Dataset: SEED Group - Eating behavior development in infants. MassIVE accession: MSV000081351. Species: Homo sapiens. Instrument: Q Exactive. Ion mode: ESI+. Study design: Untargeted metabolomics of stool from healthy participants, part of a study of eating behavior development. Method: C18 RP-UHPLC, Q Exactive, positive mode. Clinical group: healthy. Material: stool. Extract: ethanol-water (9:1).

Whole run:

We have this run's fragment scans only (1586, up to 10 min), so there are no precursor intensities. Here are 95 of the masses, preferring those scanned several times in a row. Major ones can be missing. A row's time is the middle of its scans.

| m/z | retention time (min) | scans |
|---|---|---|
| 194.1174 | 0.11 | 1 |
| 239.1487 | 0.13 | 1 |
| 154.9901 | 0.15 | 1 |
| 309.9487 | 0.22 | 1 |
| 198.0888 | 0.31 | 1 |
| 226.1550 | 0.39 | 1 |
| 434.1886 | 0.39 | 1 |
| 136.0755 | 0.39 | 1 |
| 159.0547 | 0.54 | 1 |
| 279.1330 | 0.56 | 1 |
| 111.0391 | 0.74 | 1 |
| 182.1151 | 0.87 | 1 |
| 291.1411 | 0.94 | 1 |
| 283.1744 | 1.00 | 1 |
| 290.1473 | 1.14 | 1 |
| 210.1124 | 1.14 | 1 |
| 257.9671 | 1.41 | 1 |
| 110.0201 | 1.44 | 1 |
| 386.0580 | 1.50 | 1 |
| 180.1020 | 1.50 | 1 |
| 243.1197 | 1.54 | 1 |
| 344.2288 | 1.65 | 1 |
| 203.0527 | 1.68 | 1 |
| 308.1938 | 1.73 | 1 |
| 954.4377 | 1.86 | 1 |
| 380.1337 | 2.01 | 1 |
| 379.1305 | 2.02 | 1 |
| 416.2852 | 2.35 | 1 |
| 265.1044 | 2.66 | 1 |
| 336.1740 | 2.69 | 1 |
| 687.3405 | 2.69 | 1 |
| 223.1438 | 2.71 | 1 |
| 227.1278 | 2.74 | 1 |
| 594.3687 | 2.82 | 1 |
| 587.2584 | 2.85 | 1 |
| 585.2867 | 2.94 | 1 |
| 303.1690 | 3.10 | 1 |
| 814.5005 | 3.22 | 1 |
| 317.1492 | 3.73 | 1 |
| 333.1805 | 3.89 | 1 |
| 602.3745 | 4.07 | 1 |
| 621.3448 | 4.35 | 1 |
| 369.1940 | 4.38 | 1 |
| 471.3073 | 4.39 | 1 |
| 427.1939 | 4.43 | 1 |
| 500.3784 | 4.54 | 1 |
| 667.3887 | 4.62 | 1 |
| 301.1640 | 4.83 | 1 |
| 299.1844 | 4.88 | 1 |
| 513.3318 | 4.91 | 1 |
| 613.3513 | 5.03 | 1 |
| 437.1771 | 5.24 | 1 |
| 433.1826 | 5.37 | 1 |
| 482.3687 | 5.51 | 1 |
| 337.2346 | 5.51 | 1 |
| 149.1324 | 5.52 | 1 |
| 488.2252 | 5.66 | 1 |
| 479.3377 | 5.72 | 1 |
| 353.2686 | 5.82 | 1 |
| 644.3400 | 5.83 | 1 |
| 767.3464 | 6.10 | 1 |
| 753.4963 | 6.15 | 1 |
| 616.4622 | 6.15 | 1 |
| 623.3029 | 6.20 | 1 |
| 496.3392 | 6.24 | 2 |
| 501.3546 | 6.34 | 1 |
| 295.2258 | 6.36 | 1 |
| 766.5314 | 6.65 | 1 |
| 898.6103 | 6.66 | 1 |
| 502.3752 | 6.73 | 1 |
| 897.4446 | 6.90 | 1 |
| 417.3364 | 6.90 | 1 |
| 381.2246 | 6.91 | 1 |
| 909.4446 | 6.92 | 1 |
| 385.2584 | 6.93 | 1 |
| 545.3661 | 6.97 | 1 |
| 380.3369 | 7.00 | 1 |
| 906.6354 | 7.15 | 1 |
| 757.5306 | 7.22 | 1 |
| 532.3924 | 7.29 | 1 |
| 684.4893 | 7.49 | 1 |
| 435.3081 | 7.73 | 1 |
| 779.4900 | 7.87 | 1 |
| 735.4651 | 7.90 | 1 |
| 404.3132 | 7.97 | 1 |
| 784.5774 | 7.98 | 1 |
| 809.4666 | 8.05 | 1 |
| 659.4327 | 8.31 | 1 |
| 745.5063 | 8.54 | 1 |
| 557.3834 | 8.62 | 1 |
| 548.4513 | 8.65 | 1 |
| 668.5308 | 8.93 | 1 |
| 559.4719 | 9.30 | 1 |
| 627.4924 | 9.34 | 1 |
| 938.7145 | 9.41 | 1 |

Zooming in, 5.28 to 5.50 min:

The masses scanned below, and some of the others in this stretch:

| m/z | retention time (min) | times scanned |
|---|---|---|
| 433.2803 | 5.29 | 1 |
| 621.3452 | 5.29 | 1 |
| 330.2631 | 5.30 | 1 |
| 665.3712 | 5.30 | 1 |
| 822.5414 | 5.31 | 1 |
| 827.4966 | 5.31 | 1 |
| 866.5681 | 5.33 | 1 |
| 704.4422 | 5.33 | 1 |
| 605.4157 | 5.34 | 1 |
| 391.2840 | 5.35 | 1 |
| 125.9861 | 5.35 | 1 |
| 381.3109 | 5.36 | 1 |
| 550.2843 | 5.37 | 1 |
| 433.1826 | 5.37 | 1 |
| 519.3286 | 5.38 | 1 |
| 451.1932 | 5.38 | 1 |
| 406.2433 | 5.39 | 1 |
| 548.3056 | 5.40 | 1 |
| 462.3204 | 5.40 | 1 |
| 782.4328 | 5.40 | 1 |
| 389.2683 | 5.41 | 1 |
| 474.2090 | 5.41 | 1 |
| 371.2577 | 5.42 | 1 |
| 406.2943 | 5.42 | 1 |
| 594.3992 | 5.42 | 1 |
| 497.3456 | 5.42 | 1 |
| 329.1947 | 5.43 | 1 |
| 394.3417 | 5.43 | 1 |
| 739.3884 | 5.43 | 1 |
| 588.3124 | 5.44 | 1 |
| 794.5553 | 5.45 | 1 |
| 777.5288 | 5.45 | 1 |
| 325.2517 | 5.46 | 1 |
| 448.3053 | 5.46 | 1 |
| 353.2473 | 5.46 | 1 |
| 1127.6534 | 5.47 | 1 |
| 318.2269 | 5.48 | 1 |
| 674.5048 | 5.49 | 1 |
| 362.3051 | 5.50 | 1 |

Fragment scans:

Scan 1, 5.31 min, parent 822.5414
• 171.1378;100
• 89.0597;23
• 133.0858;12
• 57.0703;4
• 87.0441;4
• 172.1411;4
Likely CCCCCCCC(=O)OCCOCCOCCOCCOCCOCCOCCOCCOCCOCCOCCOCCOCCOCCOCCO (C38H76O17, [M+NH4]+). Estimated probability 0.73. Class: Fatty Acyls.
Annotated peaks:
- 171.1378: C10H19O2+ (piece *CCOC(=O)CCCCCCC)
- 89.0597: C4H9O2+ (piece *CCOCCO)
- 57.0703: C4H9+ (piece *CCCC)
Candidates for C38H76O17 [M+NH4]+, with the chance of each:
- CCCCCCCC(=O)OCCOCCOCCOCCOCCOCCOCCOCCOCCOCCOCCOCCOCCOCCOCCO, p=0.73
- CCCCC(CC)C(=O)OCCOCCOCCOCCOCCOCCOCCOCCOCCOCCOCCOCCOCCOCCOCCO, p=0.04
- other, p=0.23

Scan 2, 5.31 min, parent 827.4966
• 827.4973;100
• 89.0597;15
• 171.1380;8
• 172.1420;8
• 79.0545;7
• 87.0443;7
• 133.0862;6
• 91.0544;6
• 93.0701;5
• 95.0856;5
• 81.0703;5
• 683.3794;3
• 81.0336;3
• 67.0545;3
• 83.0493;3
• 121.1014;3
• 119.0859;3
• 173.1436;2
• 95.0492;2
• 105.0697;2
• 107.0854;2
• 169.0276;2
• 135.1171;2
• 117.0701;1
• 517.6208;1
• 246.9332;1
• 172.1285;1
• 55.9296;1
Comes out with scan 1, and together they fit one molecule, C38H76O17, as [M+NH4]+ there and [M+Na]+ here. Tentatively CCCCCCCC(=O)OCCOCCOCCOCCOCCOCCOCCOCCOCCOCCOCCOCCOCCOCCOCCO (C38H76O17, [M+Na]+). Estimated probability 0.69. Class: Fatty Acyls. Another ion of the same compound would help confirm this.
Annotated peaks:
- 827.4973: C38H76NaO17+ (precursor)
- 683.3794: C30H60NaO15+ (C8H16O2 lost)
- 171.1380: C10H19O2+
- 135.1171: C10H15+
- 121.1014: C9H13+
- 119.0859: C9H11+
- 117.0701: C9H9+
- 107.0854: C8H11+
- 105.0697: C8H9+
- 95.0856: C7H11+
- 95.0492: C6H7O+
- 93.0701: C7H9+
- 91.0544: C7H7+
- 89.0597: C4H9O2+
- 87.0443: C4H7O2+
- 83.0493: C5H7O+
- 81.0703: C6H9+
- 81.0336: C5H5O+
- 79.0545: C6H7+
- 67.0545: C5H7+

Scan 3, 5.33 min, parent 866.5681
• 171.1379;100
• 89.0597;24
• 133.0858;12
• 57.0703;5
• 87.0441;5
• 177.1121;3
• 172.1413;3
Likely CCCCCCCC(=O)OCCOCCOCCOCCOCCOCCOCCOCCOCCOCCOCCOCCOCCOCCOCCOCCO (C40H80O18, [M+NH4]+). Estimated probability 0.73. Class: Fatty Acyls.
Annotated peaks:
- 171.1379: C10H19O2+ (piece *CCOC(=O)CCCCCCC)
- 89.0597: C4H9O2+ (piece *CCOCCO)
- 87.0441: C4H7O2+
- 57.0703: C4H9+ (piece *CCCC)
Candidates for C40H80O18 [M+NH4]+, with the chance of each:
- CCCCCCCC(=O)OCCOCCOCCOCCOCCOCCOCCOCCOCCOCCOCCOCCOCCOCCOCCOCCO, p=0.73
- other, p=0.27

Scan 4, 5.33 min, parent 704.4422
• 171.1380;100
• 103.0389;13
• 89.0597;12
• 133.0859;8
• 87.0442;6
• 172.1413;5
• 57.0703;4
Tentatively CCCCCCCC(=O)OCCOCCOCCOCCOCCOCCOCCOCCOCCOCCOCCOCC(=O)O (C32H62O15, [M+NH4]+). Estimated probability 0.54. Class: Carboxylic acids and derivatives.
Annotated peaks:
- 171.1380: C10H19O2+
- 103.0389: C4H7O3+
- 89.0597: C4H9O2+
- 87.0442: C4H7O2+
Candidates for C32H62O15 [M+NH4]+, with the chance of each:
- CCCCCCCC(=O)OCCOCCOCCOCCOCCOCCOCCOCCOCCOCCOCCOCC(=O)O, p=0.54
- CCCCCCCC(=O)OCCOC(=O)COCCOCCOCCOCCOCCOCCOCCOCCOCCOCCO (in silico), p=0.03
- other, p=0.43

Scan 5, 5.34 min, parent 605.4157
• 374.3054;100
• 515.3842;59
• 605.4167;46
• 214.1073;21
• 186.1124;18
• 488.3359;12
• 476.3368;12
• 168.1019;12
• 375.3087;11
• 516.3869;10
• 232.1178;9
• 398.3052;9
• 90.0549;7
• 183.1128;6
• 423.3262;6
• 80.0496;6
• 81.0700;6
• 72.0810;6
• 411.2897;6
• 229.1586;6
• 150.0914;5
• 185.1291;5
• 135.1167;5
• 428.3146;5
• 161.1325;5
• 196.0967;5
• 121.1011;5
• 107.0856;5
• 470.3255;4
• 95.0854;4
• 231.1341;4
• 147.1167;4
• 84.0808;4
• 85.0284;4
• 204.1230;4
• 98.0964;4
Tentative composition C34H57N2O7+. Estimated probability 0.53.
Annotated peaks:
- 605.4167: C34H57N2O7+ (precursor)
- 515.3842: C31H51N2O4+ (C3H6O3 lost)
- 488.3359: C29H46NO5+ (C5H11NO2 lost)
- 476.3368: C28H46NO5+ (C6H11NO2 lost)
- 470.3255: C29H44NO4+ (C5H13NO3 lost)
- 428.3146: C27H42NO3+ (C7H15NO4 lost)
- 423.3262: C29H43O2+ (C5H14N2O5 lost)
- 411.2897: C27H39O3+ (C7H18N2O4 lost)
- 398.3052: C26H40NO2+
- 374.3054: C24H40NO2+
- 232.1178: C10H18NO5+
- 231.1341: C10H19N2O4+
- 229.1586: C16H21O+
- 214.1073: C10H16NO4+
- 196.0967: C10H14NO3+
- 186.1124: C9H16NO3+
- 185.1291: C9H17N2O2+
- 183.1128: C9H15N2O2+
- 168.1019: C9H14NO2+
- 161.1325: C12H17+
- 150.0914: C9H12NO+
- 147.1167: C11H15+
- 135.1167: C10H15+
- 121.1011: C9H13+
- 107.0856: C8H11+
- 95.0854: C7H11+
- 90.0549: C3H8NO2+
- 81.0700: C6H9+
- 80.0496: C5H6N+
- 72.0810: C4H10N+

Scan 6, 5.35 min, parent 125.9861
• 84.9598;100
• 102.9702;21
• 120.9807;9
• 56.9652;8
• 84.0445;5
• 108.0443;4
Reads as calcium adduct ion (CaC3H4NO2+). Estimated probability 0.65.

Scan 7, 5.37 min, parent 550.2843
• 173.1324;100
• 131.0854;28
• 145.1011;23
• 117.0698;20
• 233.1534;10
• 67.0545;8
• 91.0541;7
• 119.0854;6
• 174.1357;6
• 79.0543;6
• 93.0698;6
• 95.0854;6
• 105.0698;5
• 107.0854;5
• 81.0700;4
Ion C25H44NO12+, likely [M+NH4]+ of C25H40O12; structure open. Estimated probability 0.79.
Annotated peaks:
- 233.1534: C15H21O2+
- 173.1324: C13H17+
- 145.1011: C11H13+
- 131.0854: C10H11+
- 119.0854: C9H11+
- 117.0698: C9H9+
- 107.0854: C8H11+
- 105.0698: C8H9+
- 95.0854: C7H11+
- 93.0698: C7H9+
- 91.0541: C7H7+
- 81.0700: C6H9+
- 79.0543: C6H7+
- 67.0545: C5H7+

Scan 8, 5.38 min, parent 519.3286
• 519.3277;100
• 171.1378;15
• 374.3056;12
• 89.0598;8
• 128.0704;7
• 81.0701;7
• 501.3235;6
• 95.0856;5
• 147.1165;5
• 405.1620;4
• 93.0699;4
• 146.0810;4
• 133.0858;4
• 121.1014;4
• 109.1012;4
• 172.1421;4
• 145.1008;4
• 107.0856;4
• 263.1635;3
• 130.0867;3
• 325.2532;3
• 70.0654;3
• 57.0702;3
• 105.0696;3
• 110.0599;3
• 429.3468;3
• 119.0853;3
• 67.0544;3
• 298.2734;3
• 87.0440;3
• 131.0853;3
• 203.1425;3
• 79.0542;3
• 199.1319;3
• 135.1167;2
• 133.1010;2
Fragments with one fitting formula: 147.1165 C11H15+, 146.0810 C6H12NO3+, 145.1008 C11H13+, 135.1167 C10H15+, 131.0853 C10H11+, 130.0867 C6H12NO2+, 128.0704 C6H10NO2+, 121.1014 C9H13+, 119.0853 C9H11+, 110.0599 C6H8NO+, 109.1012 C8H13+, 107.0856 C8H11+, 105.0696 C8H9+, 95.0856 C7H11+, 93.0699 C7H9+, 89.0598 C4H9O2+, 87.0440 C4H7O2+, 81.0701 C6H9+, 79.0542 C6H7+, 70.0654 C4H8N+, 67.0544 C5H7+, 57.0702 C4H9+. No formula scored well. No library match.

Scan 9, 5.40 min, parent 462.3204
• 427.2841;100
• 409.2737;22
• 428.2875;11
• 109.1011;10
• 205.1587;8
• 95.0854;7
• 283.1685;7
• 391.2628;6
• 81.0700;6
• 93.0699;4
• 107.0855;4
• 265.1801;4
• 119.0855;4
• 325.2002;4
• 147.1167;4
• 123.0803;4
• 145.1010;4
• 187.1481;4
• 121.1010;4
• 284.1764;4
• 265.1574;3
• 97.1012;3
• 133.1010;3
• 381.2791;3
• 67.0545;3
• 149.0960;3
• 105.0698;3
Ion C27H44NO5+, likely [M+NH4]+ of C27H40O5; structure open. Estimated probability 0.95.
Annotated peaks:
- 427.2841: C27H39O4+ (H2O + NH3 lost)
- 409.2737: C27H37O3+ (2 H2O + NH3 lost)
- 391.2628: C27H35O2+
- 325.2002: C18H29O5+ (C9H15N lost)
- 265.1801: C16H25O3+ (C11H19NO2 lost)
- 205.1587: C14H21O+
- 119.0855: C9H11+
- 109.1011: C8H13+
- 107.0855: C8H11+
- 95.0854: C7H11+
- 93.0699: C7H9+
- 81.0700: C6H9+

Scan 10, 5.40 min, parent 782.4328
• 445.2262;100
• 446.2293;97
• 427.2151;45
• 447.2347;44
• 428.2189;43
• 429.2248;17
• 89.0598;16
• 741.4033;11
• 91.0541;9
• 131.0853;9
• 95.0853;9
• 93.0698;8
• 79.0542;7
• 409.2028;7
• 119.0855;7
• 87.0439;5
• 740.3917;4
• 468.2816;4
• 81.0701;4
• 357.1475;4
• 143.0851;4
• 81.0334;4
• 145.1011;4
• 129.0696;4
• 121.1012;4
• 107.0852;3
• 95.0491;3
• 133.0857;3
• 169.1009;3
Fragments with one fitting formula: 131.0853 C10H11+, 119.0855 C9H11+, 95.0853 C7H11+, 93.0698 C7H9+, 91.0541 C7H7+, 89.0598 C4H9O2+, 79.0542 C6H7+. No formula scored well. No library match.

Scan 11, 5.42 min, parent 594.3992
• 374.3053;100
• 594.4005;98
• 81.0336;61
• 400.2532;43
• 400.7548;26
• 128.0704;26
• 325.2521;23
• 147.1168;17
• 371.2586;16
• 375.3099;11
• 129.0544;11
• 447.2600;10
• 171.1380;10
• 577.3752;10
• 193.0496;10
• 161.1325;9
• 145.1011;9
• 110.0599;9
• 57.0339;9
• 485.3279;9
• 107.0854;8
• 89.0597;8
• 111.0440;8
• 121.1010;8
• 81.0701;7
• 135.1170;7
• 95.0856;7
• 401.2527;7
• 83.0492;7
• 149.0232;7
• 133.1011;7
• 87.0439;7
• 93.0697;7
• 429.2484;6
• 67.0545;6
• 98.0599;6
Fragments with one fitting formula: 171.1380 C10H19O2+, 161.1325 C12H17+, 147.1168 C11H15+, 145.1011 C11H13+, 135.1170 C10H15+, 129.0544 C6H9O3+, 128.0704 C6H10NO2+, 121.1010 C9H13+, 111.0440 C6H7O2+, 110.0599 C6H8NO+, 107.0854 C8H11+, 98.0599 C5H8NO+, 95.0856 C7H11+, 93.0697 C7H9+, 89.0597 C4H9O2+, 87.0439 C4H7O2+, 83.0492 C5H7O+, 81.0701 C6H9+, 81.0336 C5H5O+, 67.0545 C5H7+, 57.0339 C3H5O+. No formula scored well. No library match.

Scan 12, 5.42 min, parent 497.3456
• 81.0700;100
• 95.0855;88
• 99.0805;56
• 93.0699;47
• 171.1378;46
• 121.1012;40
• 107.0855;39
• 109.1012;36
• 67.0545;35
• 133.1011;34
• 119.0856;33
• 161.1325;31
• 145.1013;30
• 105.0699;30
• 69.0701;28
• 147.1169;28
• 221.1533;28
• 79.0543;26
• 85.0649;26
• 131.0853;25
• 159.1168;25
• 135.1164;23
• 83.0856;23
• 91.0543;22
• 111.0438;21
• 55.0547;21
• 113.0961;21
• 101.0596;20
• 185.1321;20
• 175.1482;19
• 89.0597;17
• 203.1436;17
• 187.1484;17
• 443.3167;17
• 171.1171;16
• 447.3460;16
Tentative composition C28H49O7+. Another ion of the same compound would help confirm this. Estimated probability 0.89.
Annotated peaks:
- 443.3167: C28H43O4+ (3 H2O lost)
- 221.1533: C14H21O2+
- 203.1436: C14H19O+
- 187.1484: C14H19+
- 185.1321: C14H17+
- 175.1482: C13H19+
- 171.1378: C10H19O2+
- 171.1171: C13H15+
- 161.1325: C12H17+
- 159.1168: C12H15+
- 147.1169: C11H15+
- 145.1013: C11H13+
- 135.1164: C10H15+
- 131.0853: C10H11+
- 121.1012: C9H13+
- 119.0856: C9H11+
- 113.0961: C7H13O+
- 111.0438: C6H7O2+
- 109.1012: C8H13+
- 107.0855: C8H11+
- 105.0699: C8H9+
- 101.0596: C5H9O2+
- 99.0805: C6H11O+
- 95.0855: C7H11+
- 93.0699: C7H9+
- 91.0543: C7H7+
- 85.0649: C5H9O+
- 83.0856: C6H11+
- 81.0700: C6H9+
- 79.0543: C6H7+
- 69.0701: C5H9+
- 67.0545: C5H7+
- 55.0547: C4H7+

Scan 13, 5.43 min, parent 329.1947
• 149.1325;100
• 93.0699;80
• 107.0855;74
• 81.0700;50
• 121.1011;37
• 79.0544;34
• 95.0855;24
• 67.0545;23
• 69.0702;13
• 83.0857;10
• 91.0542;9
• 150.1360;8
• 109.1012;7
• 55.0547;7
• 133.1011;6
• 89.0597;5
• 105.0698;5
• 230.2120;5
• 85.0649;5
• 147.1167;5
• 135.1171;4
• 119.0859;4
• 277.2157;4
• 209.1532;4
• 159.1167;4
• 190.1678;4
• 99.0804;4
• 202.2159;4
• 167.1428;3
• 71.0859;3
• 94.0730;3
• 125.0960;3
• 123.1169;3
Ion C17H29O6+, likely [M+H]+ of C17H28O6; structure open. Estimated probability 0.84. Class: Carboxylic acids and derivatives.
Annotated peaks:
- 149.1325: C11H17+ (C6H12O6 lost)
- 147.1167: C11H15+ (C6H14O6 lost)
- 135.1171: C10H15+ (C7H14O6 lost)
- 121.1011: C9H13+
- 119.0859: C9H11+
- 109.1012: C8H13+
- 107.0855: C8H11+
- 105.0698: C8H9+
- 95.0855: C7H11+
- 93.0699: C7H9+
- 91.0542: C7H7+
- 89.0597: C4H9O2+
- 85.0649: C5H9O+
- 83.0857: C6H11+
- 81.0700: C6H9+
- 79.0544: C6H7+
- 69.0702: C5H9+
- 67.0545: C5H7+
- 55.0547: C4H7+

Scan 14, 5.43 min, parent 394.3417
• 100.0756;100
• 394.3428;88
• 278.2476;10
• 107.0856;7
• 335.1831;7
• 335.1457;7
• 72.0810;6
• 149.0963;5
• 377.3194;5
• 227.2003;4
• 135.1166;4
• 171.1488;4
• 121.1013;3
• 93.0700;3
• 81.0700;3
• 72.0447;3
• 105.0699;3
Ion C23H44N3O2+, likely [M+H]+ of C23H43N3O2; structure open. Estimated probability 0.91.
Annotated peaks:
- 394.3428: C23H44N3O2+ (precursor)
- 278.2476: C18H32NO+ (C5H12N2O lost)
- 149.0963: C10H13O+
- 107.0856: C8H11+
- 100.0756: C5H10NO+
- 72.0810: C4H10N+
Candidates for C23H43N3O2 [M+H]+, with the chance of each:
- CCCCCC=CCC=CCCCC(=O)NCCCCNCCCNC(C)=O (in silico), p=0.15
- other, p=0.85

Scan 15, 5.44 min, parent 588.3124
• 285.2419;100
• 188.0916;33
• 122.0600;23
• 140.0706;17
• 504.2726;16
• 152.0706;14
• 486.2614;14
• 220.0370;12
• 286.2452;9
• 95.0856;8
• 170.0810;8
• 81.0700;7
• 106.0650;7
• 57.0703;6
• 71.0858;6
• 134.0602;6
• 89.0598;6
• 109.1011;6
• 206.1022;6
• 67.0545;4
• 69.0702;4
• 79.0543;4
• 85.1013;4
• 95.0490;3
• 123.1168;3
Tentative composition C25H51NO12P+. Estimated probability 0.50.
Annotated peaks:
- 504.2726: C24H43NO8P+
- 486.2614: C24H41NO7P+
- 285.2419: C17H33O3+
- 220.0370: C7H11NO5P+
- 206.1022: C8H16NO5+
- 188.0916: C8H14NO4+
- 170.0810: C8H12NO3+
- 152.0706: C8H10NO2+
- 140.0706: C7H10NO2+
- 134.0602: C8H8NO+
- 122.0600: C7H8NO+
- 109.1011: C8H13+
- 106.0650: C7H8N+
- 95.0856: C7H11+
- 89.0598: C4H9O2+
- 81.0700: C6H9+
- 71.0858: C5H11+
- 67.0545: C5H7+
- 57.0703: C4H9+

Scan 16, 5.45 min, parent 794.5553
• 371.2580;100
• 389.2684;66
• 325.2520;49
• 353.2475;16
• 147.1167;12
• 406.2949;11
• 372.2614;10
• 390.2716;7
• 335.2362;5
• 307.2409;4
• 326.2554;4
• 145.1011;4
Ion C48H76NO8+, likely [2M+NH4]+ of C24H36O4; structure open. Estimated probability 0.90. Class: Steroids and steroid derivatives. Another ion of the same compound would help confirm this.
Annotated peaks:
- 406.2949: C24H40NO4+
- 389.2684: C24H37O4+
- 371.2580: C24H35O3+
- 353.2475: C24H33O2+
- 335.2362: C24H31O+
- 325.2520: C23H33O+
- 307.2409: C23H31+
- 147.1167: C11H15+
- 145.1011: C11H13+

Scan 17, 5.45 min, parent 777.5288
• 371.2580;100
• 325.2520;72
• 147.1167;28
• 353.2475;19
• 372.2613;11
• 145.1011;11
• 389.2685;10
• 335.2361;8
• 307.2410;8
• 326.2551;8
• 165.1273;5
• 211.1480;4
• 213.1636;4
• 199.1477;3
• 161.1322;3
Elutes with scan 16, and together they fit one molecule, C24H36O4, as [2M+NH4]+ there and [2M+H]+ here. The ion is then C48H73O8+.
Annotated peaks:
- 389.2685: C24H37O4+
- 371.2580: C24H35O3+
- 353.2475: C24H33O2+
- 335.2361: C24H31O+
- 325.2520: C23H33O+
- 307.2410: C23H31+
- 165.1273: C11H17O+
- 147.1167: C11H15+
- 145.1011: C11H13+

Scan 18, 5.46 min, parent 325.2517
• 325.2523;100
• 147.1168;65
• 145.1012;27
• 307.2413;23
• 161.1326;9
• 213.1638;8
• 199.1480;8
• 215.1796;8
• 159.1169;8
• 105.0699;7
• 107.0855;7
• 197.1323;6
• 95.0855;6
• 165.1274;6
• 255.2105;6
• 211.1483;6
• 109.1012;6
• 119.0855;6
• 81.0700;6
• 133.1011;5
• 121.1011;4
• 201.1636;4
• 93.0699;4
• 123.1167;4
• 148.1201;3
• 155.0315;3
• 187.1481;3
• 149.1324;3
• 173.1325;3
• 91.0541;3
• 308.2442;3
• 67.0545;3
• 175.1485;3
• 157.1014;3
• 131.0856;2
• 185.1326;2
The ion is C23H33O+. Estimated probability 0.99.
Annotated peaks:
- 325.2523: C23H33O+ (precursor)
- 307.2413: C23H31+ (H2O lost)
- 255.2105: C19H27+ (C4H6O lost)
- 215.1796: C16H23+ (C7H10O lost)
- 213.1638: C16H21+ (C7H12O lost)
- 211.1483: C16H19+ (C7H14O lost)
- 201.1636: C15H21+ (C8H12O lost)
- 199.1480: C15H19+ (C8H14O lost)
- 197.1323: C15H17+ (C8H16O lost)
- 187.1481: C14H19+ (C9H14O lost)
- 175.1485: C13H19+ (C10H14O lost)
- 173.1325: C13H17+ (C10H16O lost)
- 165.1274: C11H17O+ (C12H16 lost)
- 161.1326: C12H17+ (C11H16O lost)
- 159.1169: C12H15+ (C11H18O lost)
- 149.1324: C11H17+ (C12H16O lost)
- 147.1168: C11H15+ (C12H18O lost)
- 145.1012: C11H13+ (C12H20O lost)
- 123.1167: C9H15+
- 121.1011: C9H13+
- 119.0855: C9H11+
- 109.1012: C8H13+
- 107.0855: C8H11+
- 105.0699: C8H9+
- 95.0855: C7H11+
- 93.0699: C7H9+
- 91.0541: C7H7+
- 81.0700: C6H9+
- 67.0545: C5H7+

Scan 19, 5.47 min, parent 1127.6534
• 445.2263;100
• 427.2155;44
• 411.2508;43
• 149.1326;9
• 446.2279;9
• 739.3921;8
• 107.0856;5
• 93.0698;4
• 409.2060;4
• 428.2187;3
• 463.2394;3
Fragments with one fitting formula: 149.1326 C11H17+, 107.0856 C8H11+. No formula scored well. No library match.

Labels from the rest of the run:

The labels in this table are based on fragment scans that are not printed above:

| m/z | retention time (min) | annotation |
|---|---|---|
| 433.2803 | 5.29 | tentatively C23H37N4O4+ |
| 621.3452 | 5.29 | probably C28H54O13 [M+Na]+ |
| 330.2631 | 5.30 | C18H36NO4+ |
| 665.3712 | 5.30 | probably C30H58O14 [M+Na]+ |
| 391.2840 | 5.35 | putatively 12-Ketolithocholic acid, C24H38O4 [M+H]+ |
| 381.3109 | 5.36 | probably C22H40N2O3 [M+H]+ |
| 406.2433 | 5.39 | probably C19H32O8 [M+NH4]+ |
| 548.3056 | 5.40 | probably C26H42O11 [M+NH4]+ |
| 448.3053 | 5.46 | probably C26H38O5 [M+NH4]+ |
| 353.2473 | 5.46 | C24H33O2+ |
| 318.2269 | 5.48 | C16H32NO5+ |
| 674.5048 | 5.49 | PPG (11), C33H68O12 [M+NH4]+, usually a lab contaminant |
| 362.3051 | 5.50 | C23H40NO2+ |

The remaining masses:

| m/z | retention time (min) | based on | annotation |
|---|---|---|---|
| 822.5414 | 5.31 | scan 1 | likely CCCCCCCC(=O)OCCOCCOCCOCCOCCOCCOCCOCCOCCOCCOCCOCCOCCOCCOCCO, C38H76O17 [M+NH4]+, usually a lab contaminant |
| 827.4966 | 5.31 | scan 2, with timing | probably [M+Na]+ of the molecule that gives 822.5414 (C38H76O17), usually a lab contaminant |
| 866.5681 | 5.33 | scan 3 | likely CCCCCCCC(=O)OCCOCCOCCOCCOCCOCCOCCOCCOCCOCCOCCOCCOCCOCCOCCOCCO, C40H80O18 [M+NH4]+, usually a lab contaminant |
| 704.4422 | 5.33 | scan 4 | tentatively CCCCCCCC(=O)OCCOCCOCCOCCOCCOCCOCCOCCOCCOCCOCCOCC(=O)O, C32H62O15 [M+NH4]+, usually a lab contaminant |
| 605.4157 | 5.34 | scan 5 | tentatively C34H57N2O7+ |
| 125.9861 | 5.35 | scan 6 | probably a calcium adduct ion |
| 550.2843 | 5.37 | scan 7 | probably C25H40O12 [M+NH4]+ |
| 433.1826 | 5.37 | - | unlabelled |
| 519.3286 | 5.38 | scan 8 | unlabelled |
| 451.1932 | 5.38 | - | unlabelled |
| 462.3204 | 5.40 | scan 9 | probably C27H40O5 [M+NH4]+ |
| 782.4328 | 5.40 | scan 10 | unlabelled |
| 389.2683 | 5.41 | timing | probably [M+H]+ of the molecule that gives 794.5553 (C24H36O4) |
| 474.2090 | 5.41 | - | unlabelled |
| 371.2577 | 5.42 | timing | probably [M+H-H2O]+ of the molecule that gives 794.5553 (C24H36O4) |
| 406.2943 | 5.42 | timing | probably [M+NH4]+ of the molecule that gives 794.5553 (C24H36O4) |
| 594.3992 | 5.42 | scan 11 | unlabelled |
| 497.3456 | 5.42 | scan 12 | tentatively C28H49O7+ |
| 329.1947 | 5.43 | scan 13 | probably C17H28O6 [M+H]+ |
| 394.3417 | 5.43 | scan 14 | probably C23H43N3O2 [M+H]+ |
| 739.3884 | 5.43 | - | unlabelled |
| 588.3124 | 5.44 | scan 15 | tentatively C25H51NO12P+ |
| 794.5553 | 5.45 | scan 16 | probably C24H36O4 [2M+NH4]+ |
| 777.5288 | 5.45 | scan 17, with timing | probably [2M+H]+ of the molecule that gives 794.5553 (C24H36O4) |
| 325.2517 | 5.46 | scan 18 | C23H33O+ |
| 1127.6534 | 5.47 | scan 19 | unlabelled |

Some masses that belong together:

- At 5.31 min, 2 masses probably come from one molecule, likely CCCCCCCC(=O)OCCOCCOCCOCCOCCOCCOCCOCCOCCOCCOCCOCCOCCOCCOCCO (C38H76O17), usually a lab contaminant: 822.5414 [M+NH4]+ and 827.4966 [M+Na]+.
- At 5.45 min, 5 masses probably come from one molecule, C24H36O4: 794.5553 [2M+NH4]+, 389.2683 [M+H]+, 406.2943 [M+NH4]+, 371.2577 [M+H-H2O]+ and 777.5288 [2M+H]+.